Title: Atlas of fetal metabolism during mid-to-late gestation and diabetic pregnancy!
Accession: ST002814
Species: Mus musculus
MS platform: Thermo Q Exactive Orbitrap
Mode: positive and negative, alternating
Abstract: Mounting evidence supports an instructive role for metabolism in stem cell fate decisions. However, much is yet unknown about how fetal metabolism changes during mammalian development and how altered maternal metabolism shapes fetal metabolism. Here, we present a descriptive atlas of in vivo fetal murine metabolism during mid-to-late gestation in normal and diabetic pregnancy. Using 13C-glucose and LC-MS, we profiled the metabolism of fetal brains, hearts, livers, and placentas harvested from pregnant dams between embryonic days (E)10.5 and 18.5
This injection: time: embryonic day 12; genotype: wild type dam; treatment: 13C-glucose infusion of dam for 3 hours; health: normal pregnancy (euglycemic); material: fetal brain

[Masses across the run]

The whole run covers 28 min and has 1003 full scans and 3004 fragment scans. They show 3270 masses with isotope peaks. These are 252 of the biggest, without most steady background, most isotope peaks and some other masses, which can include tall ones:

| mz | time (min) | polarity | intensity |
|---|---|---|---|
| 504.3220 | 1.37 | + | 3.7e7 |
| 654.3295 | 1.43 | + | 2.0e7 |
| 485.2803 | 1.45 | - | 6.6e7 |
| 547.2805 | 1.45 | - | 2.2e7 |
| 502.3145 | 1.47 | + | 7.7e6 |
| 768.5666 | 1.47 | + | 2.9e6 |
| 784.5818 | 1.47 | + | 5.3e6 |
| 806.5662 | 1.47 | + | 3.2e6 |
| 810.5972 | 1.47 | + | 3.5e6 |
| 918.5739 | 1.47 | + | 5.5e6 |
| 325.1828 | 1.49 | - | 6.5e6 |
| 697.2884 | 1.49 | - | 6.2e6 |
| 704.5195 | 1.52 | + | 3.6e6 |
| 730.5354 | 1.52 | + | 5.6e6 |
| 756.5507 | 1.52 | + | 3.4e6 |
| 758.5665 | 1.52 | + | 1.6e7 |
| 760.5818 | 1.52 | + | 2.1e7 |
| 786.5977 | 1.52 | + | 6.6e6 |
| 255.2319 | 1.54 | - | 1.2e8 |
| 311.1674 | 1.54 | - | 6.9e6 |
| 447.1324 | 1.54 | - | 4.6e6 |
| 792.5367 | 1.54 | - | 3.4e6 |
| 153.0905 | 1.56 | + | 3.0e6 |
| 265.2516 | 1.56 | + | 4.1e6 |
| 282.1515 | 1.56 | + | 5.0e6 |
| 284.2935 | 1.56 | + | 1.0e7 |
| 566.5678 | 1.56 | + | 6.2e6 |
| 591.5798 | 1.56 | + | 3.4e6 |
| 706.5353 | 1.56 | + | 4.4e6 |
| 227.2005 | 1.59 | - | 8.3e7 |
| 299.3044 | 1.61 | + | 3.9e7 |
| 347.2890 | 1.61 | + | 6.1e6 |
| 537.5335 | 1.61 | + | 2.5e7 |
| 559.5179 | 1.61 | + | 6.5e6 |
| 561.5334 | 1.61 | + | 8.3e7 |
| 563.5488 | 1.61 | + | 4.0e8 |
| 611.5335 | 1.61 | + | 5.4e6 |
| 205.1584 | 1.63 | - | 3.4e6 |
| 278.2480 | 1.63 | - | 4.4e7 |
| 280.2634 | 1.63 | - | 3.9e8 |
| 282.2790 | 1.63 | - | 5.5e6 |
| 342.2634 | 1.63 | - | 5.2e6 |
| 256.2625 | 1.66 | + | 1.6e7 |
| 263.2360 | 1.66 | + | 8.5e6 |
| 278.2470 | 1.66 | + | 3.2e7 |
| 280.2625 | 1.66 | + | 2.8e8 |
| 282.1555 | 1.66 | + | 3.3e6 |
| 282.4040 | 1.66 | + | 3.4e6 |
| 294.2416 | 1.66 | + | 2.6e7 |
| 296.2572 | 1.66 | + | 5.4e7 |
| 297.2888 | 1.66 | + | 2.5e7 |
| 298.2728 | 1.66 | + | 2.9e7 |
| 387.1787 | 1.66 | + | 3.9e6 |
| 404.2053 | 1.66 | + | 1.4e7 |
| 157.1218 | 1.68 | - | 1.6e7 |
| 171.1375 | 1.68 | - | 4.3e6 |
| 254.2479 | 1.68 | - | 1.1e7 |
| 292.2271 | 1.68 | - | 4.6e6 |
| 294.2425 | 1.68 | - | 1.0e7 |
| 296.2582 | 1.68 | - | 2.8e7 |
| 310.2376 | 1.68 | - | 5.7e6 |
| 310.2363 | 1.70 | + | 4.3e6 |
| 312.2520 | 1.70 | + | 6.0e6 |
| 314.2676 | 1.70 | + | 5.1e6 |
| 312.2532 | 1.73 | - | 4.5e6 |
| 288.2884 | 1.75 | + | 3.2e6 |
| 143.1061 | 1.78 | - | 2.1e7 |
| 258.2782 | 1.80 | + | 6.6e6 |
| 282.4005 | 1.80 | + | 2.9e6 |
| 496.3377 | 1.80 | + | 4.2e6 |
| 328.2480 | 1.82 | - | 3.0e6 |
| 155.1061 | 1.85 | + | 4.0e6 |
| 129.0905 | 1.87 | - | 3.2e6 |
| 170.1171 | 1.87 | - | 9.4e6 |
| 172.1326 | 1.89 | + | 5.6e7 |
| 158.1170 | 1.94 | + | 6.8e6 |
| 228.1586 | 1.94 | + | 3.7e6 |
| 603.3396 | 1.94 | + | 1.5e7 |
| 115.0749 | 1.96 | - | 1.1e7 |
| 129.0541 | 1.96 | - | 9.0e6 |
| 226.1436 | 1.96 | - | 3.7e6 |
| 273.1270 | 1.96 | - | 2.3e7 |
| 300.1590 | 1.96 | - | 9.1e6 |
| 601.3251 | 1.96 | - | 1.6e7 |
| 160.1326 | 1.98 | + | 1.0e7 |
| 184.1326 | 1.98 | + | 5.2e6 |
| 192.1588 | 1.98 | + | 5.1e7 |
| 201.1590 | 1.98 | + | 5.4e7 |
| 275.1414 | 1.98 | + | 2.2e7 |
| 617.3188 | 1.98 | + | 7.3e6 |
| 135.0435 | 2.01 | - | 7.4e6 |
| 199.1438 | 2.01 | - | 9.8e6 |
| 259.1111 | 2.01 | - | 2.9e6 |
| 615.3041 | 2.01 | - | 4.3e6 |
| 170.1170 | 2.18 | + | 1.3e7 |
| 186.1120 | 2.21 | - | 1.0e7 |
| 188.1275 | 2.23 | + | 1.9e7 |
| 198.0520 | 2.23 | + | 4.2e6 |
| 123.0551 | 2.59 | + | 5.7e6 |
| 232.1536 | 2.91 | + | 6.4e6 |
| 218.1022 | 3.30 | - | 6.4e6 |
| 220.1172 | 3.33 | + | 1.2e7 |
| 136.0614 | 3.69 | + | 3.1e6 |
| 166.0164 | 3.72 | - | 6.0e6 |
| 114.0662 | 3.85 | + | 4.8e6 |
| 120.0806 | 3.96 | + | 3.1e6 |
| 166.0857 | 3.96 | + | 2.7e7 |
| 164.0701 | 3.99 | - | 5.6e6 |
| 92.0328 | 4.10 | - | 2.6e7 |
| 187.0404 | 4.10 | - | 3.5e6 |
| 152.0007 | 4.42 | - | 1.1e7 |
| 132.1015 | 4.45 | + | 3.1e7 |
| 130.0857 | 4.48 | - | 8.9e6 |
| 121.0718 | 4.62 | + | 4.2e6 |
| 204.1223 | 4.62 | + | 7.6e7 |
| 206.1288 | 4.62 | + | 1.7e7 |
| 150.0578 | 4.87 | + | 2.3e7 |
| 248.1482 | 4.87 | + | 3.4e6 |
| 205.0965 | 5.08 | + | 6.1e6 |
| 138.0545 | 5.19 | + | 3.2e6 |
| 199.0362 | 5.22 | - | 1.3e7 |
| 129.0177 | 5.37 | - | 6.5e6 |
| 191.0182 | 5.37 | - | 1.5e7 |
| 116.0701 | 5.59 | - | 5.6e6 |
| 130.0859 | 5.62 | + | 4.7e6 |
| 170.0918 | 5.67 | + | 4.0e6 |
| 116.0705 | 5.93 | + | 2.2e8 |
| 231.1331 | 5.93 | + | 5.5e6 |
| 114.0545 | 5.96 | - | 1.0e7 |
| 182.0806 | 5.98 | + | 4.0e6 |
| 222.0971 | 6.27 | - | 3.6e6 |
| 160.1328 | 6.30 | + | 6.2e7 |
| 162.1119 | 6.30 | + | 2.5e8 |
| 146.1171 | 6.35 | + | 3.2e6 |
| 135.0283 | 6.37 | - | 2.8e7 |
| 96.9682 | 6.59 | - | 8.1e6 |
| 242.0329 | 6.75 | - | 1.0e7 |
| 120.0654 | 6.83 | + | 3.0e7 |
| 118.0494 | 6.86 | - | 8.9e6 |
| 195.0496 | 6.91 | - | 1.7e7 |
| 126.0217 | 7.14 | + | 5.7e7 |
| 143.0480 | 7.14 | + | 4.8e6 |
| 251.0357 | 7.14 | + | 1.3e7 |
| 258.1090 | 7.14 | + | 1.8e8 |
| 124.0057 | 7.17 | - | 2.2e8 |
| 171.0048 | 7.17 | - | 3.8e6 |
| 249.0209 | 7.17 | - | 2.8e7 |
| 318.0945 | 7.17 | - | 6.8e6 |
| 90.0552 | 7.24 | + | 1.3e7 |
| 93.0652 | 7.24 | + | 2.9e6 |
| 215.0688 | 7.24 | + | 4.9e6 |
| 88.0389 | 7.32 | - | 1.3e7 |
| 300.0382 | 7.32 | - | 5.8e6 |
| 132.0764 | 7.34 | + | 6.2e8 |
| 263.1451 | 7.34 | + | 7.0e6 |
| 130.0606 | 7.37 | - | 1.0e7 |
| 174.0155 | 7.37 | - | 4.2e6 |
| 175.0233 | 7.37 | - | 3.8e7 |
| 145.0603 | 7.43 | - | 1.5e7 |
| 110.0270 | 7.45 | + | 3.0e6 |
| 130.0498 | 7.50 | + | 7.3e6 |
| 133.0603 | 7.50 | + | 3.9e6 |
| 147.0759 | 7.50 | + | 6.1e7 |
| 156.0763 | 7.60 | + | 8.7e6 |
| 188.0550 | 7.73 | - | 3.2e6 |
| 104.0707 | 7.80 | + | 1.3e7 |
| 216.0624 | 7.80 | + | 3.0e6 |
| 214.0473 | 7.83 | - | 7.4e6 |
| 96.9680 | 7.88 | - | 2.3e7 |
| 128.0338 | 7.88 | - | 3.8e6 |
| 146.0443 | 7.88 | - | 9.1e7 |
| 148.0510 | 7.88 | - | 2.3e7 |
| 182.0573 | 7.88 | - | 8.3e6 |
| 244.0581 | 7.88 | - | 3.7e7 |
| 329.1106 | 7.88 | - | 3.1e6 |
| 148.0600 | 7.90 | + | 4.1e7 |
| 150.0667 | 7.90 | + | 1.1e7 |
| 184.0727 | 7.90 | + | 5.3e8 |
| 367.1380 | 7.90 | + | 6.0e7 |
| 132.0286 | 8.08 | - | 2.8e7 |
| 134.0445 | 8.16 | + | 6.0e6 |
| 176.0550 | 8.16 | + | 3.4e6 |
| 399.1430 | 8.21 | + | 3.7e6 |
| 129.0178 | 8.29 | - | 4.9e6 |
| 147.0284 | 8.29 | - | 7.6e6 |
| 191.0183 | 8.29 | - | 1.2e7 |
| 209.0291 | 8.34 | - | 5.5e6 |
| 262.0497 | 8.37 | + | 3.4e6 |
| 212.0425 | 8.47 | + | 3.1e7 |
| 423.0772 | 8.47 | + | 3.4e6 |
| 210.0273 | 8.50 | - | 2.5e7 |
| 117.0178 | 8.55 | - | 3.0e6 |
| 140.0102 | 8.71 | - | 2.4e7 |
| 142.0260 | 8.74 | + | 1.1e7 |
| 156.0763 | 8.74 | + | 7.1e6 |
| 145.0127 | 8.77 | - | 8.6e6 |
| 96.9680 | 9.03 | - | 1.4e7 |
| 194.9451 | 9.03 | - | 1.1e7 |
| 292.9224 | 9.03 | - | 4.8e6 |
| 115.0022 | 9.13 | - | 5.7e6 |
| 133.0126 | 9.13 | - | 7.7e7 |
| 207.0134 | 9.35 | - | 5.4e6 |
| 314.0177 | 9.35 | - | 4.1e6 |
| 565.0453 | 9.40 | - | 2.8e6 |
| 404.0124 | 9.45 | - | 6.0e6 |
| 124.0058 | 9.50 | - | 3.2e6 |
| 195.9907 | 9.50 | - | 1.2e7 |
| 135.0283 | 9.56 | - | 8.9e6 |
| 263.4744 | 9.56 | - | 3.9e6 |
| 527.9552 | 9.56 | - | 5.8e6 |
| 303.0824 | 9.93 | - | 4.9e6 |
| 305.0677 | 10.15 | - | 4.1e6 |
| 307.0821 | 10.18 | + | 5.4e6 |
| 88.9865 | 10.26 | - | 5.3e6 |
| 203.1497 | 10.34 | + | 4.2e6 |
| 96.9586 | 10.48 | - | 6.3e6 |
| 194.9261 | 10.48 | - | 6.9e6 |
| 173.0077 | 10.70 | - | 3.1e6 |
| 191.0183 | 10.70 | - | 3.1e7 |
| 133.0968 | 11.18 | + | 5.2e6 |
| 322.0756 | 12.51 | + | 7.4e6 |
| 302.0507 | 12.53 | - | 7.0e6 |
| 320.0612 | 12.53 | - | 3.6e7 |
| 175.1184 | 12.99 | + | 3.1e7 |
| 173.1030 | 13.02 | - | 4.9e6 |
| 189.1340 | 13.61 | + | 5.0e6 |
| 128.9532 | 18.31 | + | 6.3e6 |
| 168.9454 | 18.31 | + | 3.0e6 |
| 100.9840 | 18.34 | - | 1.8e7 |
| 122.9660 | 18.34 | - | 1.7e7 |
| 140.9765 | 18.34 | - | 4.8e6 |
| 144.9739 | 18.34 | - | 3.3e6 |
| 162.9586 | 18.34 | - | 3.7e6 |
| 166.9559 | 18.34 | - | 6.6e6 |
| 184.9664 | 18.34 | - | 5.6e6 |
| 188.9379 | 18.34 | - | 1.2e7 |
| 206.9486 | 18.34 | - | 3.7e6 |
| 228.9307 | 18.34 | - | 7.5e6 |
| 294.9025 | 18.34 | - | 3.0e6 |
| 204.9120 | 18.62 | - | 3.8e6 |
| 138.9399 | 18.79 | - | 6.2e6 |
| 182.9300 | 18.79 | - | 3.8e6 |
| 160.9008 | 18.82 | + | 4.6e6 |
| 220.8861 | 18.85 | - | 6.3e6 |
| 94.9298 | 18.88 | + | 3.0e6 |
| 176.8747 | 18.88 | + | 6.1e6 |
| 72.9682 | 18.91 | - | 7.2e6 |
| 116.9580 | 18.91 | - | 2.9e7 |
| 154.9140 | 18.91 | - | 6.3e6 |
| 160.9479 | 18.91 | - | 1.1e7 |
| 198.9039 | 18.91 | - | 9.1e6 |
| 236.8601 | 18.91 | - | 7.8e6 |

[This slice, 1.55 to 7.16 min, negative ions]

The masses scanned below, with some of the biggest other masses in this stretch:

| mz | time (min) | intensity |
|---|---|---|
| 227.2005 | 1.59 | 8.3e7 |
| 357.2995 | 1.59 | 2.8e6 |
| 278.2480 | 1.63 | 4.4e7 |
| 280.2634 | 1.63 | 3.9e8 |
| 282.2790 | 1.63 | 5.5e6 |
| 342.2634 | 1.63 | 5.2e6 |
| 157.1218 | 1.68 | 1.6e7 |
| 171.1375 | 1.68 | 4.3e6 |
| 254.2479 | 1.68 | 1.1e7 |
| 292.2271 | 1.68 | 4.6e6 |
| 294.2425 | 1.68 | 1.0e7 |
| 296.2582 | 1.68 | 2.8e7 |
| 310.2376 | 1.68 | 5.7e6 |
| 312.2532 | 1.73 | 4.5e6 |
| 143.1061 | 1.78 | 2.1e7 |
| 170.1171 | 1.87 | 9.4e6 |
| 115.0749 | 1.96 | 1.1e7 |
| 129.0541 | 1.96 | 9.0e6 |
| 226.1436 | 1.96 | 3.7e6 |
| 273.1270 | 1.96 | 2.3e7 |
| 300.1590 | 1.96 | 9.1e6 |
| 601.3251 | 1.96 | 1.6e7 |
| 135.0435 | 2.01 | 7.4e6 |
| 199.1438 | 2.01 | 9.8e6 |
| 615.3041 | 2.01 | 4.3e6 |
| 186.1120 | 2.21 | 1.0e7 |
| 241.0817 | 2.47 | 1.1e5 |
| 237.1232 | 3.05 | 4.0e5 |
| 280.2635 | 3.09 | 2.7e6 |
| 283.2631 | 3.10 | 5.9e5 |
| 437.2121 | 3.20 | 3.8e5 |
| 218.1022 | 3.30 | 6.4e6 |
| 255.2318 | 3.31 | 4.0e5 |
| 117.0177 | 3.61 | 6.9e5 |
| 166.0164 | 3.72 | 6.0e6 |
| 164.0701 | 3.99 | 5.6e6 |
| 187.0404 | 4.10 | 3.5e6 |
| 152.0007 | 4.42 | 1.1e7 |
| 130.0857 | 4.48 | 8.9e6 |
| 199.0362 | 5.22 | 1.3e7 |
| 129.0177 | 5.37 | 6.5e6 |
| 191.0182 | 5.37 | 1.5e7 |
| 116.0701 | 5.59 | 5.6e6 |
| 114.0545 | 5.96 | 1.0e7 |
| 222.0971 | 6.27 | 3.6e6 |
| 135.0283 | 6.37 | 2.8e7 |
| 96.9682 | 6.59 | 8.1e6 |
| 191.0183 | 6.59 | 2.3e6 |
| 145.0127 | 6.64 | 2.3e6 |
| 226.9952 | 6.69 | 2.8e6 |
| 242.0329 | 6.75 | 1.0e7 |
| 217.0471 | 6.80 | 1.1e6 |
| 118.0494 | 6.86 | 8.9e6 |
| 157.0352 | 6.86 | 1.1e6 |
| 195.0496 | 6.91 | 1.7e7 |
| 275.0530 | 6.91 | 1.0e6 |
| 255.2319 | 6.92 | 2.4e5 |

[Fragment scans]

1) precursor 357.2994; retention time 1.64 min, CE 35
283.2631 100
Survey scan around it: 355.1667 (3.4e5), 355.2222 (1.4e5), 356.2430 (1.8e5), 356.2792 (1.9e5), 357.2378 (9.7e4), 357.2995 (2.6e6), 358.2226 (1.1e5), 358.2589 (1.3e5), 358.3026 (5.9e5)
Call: Ion formula C21H41O4-; adduct and structure open. Confidence 1.00.
Peak assignments: m/z 283.2631 C18H35O2- (loss of C3H6O2)

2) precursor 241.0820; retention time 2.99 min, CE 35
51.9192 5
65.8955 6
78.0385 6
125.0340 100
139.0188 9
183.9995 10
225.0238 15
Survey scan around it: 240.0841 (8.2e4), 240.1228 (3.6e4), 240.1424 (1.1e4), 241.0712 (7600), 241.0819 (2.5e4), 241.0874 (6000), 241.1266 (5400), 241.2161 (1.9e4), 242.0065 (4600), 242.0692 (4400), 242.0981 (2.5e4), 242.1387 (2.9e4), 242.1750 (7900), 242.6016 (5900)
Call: Best ion formula, uncertain: C10H13N2O5-. The spectrum may be mixed.

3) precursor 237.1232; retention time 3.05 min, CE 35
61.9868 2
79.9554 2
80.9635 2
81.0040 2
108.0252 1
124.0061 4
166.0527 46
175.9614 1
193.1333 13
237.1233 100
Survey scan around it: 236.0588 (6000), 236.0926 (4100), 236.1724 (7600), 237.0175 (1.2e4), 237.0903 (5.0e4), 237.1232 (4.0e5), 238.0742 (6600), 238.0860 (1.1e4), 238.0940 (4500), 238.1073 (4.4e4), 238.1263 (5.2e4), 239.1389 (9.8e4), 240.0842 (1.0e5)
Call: Best ion formula, uncertain: C12H17N2O3-. This scan alone may not settle the call.

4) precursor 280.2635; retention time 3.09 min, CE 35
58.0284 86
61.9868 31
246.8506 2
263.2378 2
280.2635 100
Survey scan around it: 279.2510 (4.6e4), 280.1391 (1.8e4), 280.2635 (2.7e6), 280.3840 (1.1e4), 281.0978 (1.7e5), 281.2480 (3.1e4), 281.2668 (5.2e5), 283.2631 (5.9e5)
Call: Ion formula C18H34NO-; adduct and structure open.

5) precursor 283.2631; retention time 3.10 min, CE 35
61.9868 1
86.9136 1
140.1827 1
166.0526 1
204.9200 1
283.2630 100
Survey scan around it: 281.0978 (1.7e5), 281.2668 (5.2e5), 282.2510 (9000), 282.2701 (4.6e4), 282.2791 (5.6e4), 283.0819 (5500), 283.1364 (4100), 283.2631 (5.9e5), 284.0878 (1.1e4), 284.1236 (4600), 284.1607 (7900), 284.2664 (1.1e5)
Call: Best ion formula, uncertain: C18H35O2-.

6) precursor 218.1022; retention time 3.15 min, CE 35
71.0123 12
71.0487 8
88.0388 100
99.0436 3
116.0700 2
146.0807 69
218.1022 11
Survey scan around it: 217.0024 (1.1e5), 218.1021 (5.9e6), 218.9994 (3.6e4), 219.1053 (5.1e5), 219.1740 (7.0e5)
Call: Ion formula C9H16NO5-; adduct and structure open.

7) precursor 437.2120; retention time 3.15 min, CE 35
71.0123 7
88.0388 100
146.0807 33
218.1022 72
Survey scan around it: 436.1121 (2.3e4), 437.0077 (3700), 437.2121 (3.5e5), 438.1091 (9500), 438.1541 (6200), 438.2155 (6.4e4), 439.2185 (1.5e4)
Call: C9H17NO5, seen as [2M-H]-. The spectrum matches pantothenic acid, CC(C)(CO)C(O)C(=O)NCCC(=O)O (MSI level 2). (Organooxygen compounds).
Peak assignments: m/z 218.1022 C9H16NO5-

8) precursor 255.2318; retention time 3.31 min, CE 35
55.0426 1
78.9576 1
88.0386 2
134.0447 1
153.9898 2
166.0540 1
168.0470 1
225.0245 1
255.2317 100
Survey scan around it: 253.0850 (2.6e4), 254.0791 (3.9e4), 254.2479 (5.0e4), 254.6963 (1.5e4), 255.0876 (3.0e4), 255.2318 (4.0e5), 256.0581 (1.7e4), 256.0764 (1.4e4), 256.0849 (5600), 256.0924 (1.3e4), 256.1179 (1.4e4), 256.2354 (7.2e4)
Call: Ion formula C16H31O2-; adduct and structure open.

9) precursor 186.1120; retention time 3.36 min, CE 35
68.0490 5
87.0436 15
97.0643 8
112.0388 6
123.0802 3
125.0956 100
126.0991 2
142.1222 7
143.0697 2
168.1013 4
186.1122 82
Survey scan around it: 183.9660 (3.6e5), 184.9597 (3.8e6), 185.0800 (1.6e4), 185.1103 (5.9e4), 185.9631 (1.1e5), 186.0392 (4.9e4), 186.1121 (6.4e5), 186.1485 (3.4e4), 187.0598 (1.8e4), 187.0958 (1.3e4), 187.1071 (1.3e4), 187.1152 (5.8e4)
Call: Ion formula C9H16NO3-; adduct and structure open. This scan alone may not settle the call. Much of the strong signal is not assigned to this ion.

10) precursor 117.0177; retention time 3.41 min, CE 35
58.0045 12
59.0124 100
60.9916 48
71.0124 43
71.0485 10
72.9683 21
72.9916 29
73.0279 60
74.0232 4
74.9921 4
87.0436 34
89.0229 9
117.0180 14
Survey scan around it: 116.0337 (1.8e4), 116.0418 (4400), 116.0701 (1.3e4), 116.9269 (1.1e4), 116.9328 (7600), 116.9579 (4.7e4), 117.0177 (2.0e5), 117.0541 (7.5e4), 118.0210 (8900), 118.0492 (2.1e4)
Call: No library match. Formula: undetermined. Precursor loses CO2 to 73.0279, CH2O2 to 71.0124.

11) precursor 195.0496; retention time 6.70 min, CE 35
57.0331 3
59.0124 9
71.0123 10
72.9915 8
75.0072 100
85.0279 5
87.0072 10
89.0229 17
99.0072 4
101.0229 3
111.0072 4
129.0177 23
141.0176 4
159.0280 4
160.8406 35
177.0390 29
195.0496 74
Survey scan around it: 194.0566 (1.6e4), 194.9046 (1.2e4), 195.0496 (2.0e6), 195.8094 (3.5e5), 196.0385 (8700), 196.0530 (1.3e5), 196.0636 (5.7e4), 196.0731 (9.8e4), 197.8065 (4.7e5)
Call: [M-H]- of C6H12O7; a weak lead is Gluconic acid, O=C(O)C(O)C(O)C(O)C(O)CO or something close to it. Much of the strong signal is not assigned to this ion.

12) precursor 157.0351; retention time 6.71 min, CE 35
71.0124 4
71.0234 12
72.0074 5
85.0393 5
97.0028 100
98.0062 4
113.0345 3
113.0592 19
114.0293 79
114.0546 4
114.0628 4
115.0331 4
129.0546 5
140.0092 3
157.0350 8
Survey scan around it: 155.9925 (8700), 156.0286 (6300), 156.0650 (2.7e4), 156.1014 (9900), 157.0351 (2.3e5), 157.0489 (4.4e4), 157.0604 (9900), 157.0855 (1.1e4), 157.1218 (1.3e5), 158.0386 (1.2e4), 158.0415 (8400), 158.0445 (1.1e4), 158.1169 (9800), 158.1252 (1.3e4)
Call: Best ion formula, uncertain: C4H5N4O3-. The call may need more than this one scan. Much of the strong signal is not assigned to this ion.

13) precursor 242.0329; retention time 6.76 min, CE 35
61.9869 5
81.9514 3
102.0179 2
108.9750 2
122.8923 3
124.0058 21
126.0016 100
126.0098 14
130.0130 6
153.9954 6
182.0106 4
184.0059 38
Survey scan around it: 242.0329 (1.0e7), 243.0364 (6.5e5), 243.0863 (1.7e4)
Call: Reads as iron adduct ion (FeC6H15N2O3Na-). Confidence 0.64.

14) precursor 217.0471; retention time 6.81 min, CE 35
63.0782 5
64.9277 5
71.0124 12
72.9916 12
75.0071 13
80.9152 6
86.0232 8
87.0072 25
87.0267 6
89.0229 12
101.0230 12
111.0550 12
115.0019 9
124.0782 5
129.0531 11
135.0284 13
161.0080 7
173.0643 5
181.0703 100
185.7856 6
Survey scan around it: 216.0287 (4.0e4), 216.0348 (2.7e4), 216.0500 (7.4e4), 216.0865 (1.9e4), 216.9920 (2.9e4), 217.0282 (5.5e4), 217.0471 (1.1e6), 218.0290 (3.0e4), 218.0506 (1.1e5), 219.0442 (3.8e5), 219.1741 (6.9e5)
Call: Best ion formula, uncertain: C6H14ClO6-.

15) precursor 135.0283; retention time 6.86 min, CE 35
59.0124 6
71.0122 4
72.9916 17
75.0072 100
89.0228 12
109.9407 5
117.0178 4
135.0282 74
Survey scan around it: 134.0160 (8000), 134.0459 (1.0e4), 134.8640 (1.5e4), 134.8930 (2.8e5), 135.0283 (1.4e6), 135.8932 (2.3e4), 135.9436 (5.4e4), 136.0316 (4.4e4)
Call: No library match. Formula: undetermined. Precursor loses CH2O2 to 89.0228, C2H4O2 to 75.0072.

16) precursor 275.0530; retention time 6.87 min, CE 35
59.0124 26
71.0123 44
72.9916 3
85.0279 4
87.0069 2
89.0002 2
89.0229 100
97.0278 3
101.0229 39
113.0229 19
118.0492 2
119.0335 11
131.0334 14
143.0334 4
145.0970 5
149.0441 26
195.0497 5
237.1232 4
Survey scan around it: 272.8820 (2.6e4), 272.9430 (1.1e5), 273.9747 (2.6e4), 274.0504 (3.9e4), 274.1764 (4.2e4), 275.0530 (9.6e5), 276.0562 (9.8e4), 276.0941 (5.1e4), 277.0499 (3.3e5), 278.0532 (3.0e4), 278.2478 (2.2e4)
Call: Best ion formula, uncertain: C8H16ClO8-. Much of the strong signal is not assigned to this ion.

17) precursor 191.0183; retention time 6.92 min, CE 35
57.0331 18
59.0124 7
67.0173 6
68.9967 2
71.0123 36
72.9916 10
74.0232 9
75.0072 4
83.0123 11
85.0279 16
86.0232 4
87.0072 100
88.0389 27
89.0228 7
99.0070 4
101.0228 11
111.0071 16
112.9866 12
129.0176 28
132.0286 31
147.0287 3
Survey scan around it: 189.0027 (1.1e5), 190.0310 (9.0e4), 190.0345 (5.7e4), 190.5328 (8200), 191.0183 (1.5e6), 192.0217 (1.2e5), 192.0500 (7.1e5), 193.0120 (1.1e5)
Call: Ion formula C6H7O7-; adduct and structure open. This scan alone may not settle the call. Much of the strong signal is not assigned to this ion.

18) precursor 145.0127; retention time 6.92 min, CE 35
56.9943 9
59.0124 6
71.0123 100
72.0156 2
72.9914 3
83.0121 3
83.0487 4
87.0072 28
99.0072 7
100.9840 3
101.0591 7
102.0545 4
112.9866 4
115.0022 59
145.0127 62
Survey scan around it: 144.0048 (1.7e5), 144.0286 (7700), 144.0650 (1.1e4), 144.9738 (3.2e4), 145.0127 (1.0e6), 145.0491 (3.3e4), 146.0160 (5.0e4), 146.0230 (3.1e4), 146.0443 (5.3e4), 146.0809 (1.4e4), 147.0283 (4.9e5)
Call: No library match. Formula: undetermined. Precursor loses CH2O to 115.0022, C2H2O3 to 71.0123.

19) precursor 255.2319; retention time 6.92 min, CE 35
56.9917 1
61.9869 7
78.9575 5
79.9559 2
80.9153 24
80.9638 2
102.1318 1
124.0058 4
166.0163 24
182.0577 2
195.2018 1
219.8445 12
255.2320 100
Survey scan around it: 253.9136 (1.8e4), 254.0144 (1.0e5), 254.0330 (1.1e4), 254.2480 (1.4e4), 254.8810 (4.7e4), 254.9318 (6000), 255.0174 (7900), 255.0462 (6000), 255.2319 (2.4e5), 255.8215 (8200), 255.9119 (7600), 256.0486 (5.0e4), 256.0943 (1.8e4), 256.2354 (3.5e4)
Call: Best ion formula, uncertain: C16H31O2-.

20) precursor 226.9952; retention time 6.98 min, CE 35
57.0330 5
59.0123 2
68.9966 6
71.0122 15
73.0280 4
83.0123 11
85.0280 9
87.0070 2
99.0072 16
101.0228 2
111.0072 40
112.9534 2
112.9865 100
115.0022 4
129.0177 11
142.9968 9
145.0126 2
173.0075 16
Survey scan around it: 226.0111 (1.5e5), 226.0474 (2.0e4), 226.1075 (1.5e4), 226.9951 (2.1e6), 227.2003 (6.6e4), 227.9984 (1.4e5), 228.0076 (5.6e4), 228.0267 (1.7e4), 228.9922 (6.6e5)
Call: Best ion formula, uncertain: C6H8ClO7-. Another ion of the same compound would help confirm this. Much of the strong signal is not assigned to this ion.

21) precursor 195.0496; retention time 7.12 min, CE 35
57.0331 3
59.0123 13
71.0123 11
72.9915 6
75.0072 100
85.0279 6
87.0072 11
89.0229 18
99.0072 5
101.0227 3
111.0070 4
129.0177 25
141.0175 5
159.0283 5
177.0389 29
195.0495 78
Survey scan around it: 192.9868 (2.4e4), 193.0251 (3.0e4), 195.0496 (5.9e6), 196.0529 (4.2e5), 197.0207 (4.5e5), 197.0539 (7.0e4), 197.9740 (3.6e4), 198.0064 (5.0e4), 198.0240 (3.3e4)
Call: Best ion formula, uncertain: C6H11O7-. This scan alone may not settle the call. Much of the strong signal is not assigned to this ion.

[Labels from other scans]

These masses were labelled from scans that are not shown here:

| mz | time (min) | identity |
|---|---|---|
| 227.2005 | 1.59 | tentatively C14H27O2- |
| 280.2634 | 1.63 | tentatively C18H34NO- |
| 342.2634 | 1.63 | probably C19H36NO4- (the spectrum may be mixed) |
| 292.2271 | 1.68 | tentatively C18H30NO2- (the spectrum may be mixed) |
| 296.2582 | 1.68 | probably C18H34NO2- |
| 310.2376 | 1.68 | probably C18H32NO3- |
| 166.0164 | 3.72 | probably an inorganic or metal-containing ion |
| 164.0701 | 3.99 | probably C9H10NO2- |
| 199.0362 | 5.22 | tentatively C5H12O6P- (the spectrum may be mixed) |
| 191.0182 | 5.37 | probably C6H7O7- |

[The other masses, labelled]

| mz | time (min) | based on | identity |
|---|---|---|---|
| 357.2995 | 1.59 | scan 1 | C21H41O4- |
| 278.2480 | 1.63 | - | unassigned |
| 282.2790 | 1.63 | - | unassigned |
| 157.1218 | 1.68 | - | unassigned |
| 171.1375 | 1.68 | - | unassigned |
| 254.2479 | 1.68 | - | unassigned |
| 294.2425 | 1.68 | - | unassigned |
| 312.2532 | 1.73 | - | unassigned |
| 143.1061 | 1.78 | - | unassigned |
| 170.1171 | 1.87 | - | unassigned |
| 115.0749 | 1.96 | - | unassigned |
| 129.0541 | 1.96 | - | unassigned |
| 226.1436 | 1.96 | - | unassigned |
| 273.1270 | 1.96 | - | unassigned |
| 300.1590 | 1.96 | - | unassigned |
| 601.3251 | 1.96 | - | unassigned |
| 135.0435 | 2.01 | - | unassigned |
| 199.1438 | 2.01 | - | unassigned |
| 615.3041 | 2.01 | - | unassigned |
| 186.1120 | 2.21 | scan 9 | probably C9H16NO3- (the spectrum may be mixed) |
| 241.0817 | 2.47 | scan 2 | tentatively C10H13N2O5- (the spectrum may be mixed) |
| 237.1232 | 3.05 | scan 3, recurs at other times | tentatively C12H17N2O3- (perhaps background, or a peak's tail) |
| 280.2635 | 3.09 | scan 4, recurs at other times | probably C18H34NO- (perhaps background, or a peak's tail) |
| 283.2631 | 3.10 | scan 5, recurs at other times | tentatively C18H35O2- (perhaps background, or a peak's tail) |
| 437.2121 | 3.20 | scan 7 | putatively pantothenic acid, C9H17NO5 [2M-H]- |
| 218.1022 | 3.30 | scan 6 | probably C9H16NO5- |
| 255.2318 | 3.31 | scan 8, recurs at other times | probably C16H31O2- (perhaps background, or a peak's tail) |
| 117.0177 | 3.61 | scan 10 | unassigned |
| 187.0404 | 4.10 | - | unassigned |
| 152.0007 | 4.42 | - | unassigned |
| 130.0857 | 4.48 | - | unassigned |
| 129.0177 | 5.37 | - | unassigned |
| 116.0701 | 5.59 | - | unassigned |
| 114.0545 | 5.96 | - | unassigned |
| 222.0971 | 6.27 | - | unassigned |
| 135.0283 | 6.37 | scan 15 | unassigned |
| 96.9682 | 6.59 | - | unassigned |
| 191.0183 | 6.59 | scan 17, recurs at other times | probably C6H7O7- (the spectrum may be mixed) (perhaps background, or a peak's tail) |
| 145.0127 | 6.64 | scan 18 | unassigned |
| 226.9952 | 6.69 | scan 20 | tentatively C6H8ClO7- (the spectrum may be mixed) |
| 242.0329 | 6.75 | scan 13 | probably an iron adduct ion |
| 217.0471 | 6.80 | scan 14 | tentatively C6H14ClO6- |
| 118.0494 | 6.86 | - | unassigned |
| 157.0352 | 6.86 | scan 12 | tentatively C4H5N4O3- (the spectrum may be mixed) |
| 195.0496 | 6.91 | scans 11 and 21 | tentatively Gluconic acid or an isomer, C6H12O7 [M-H]- (the spectrum may be mixed) |
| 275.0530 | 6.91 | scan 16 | tentatively C8H16ClO8- (the spectrum may be mixed) |
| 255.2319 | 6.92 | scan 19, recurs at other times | tentatively C16H31O2- (perhaps background, or a peak's tail) |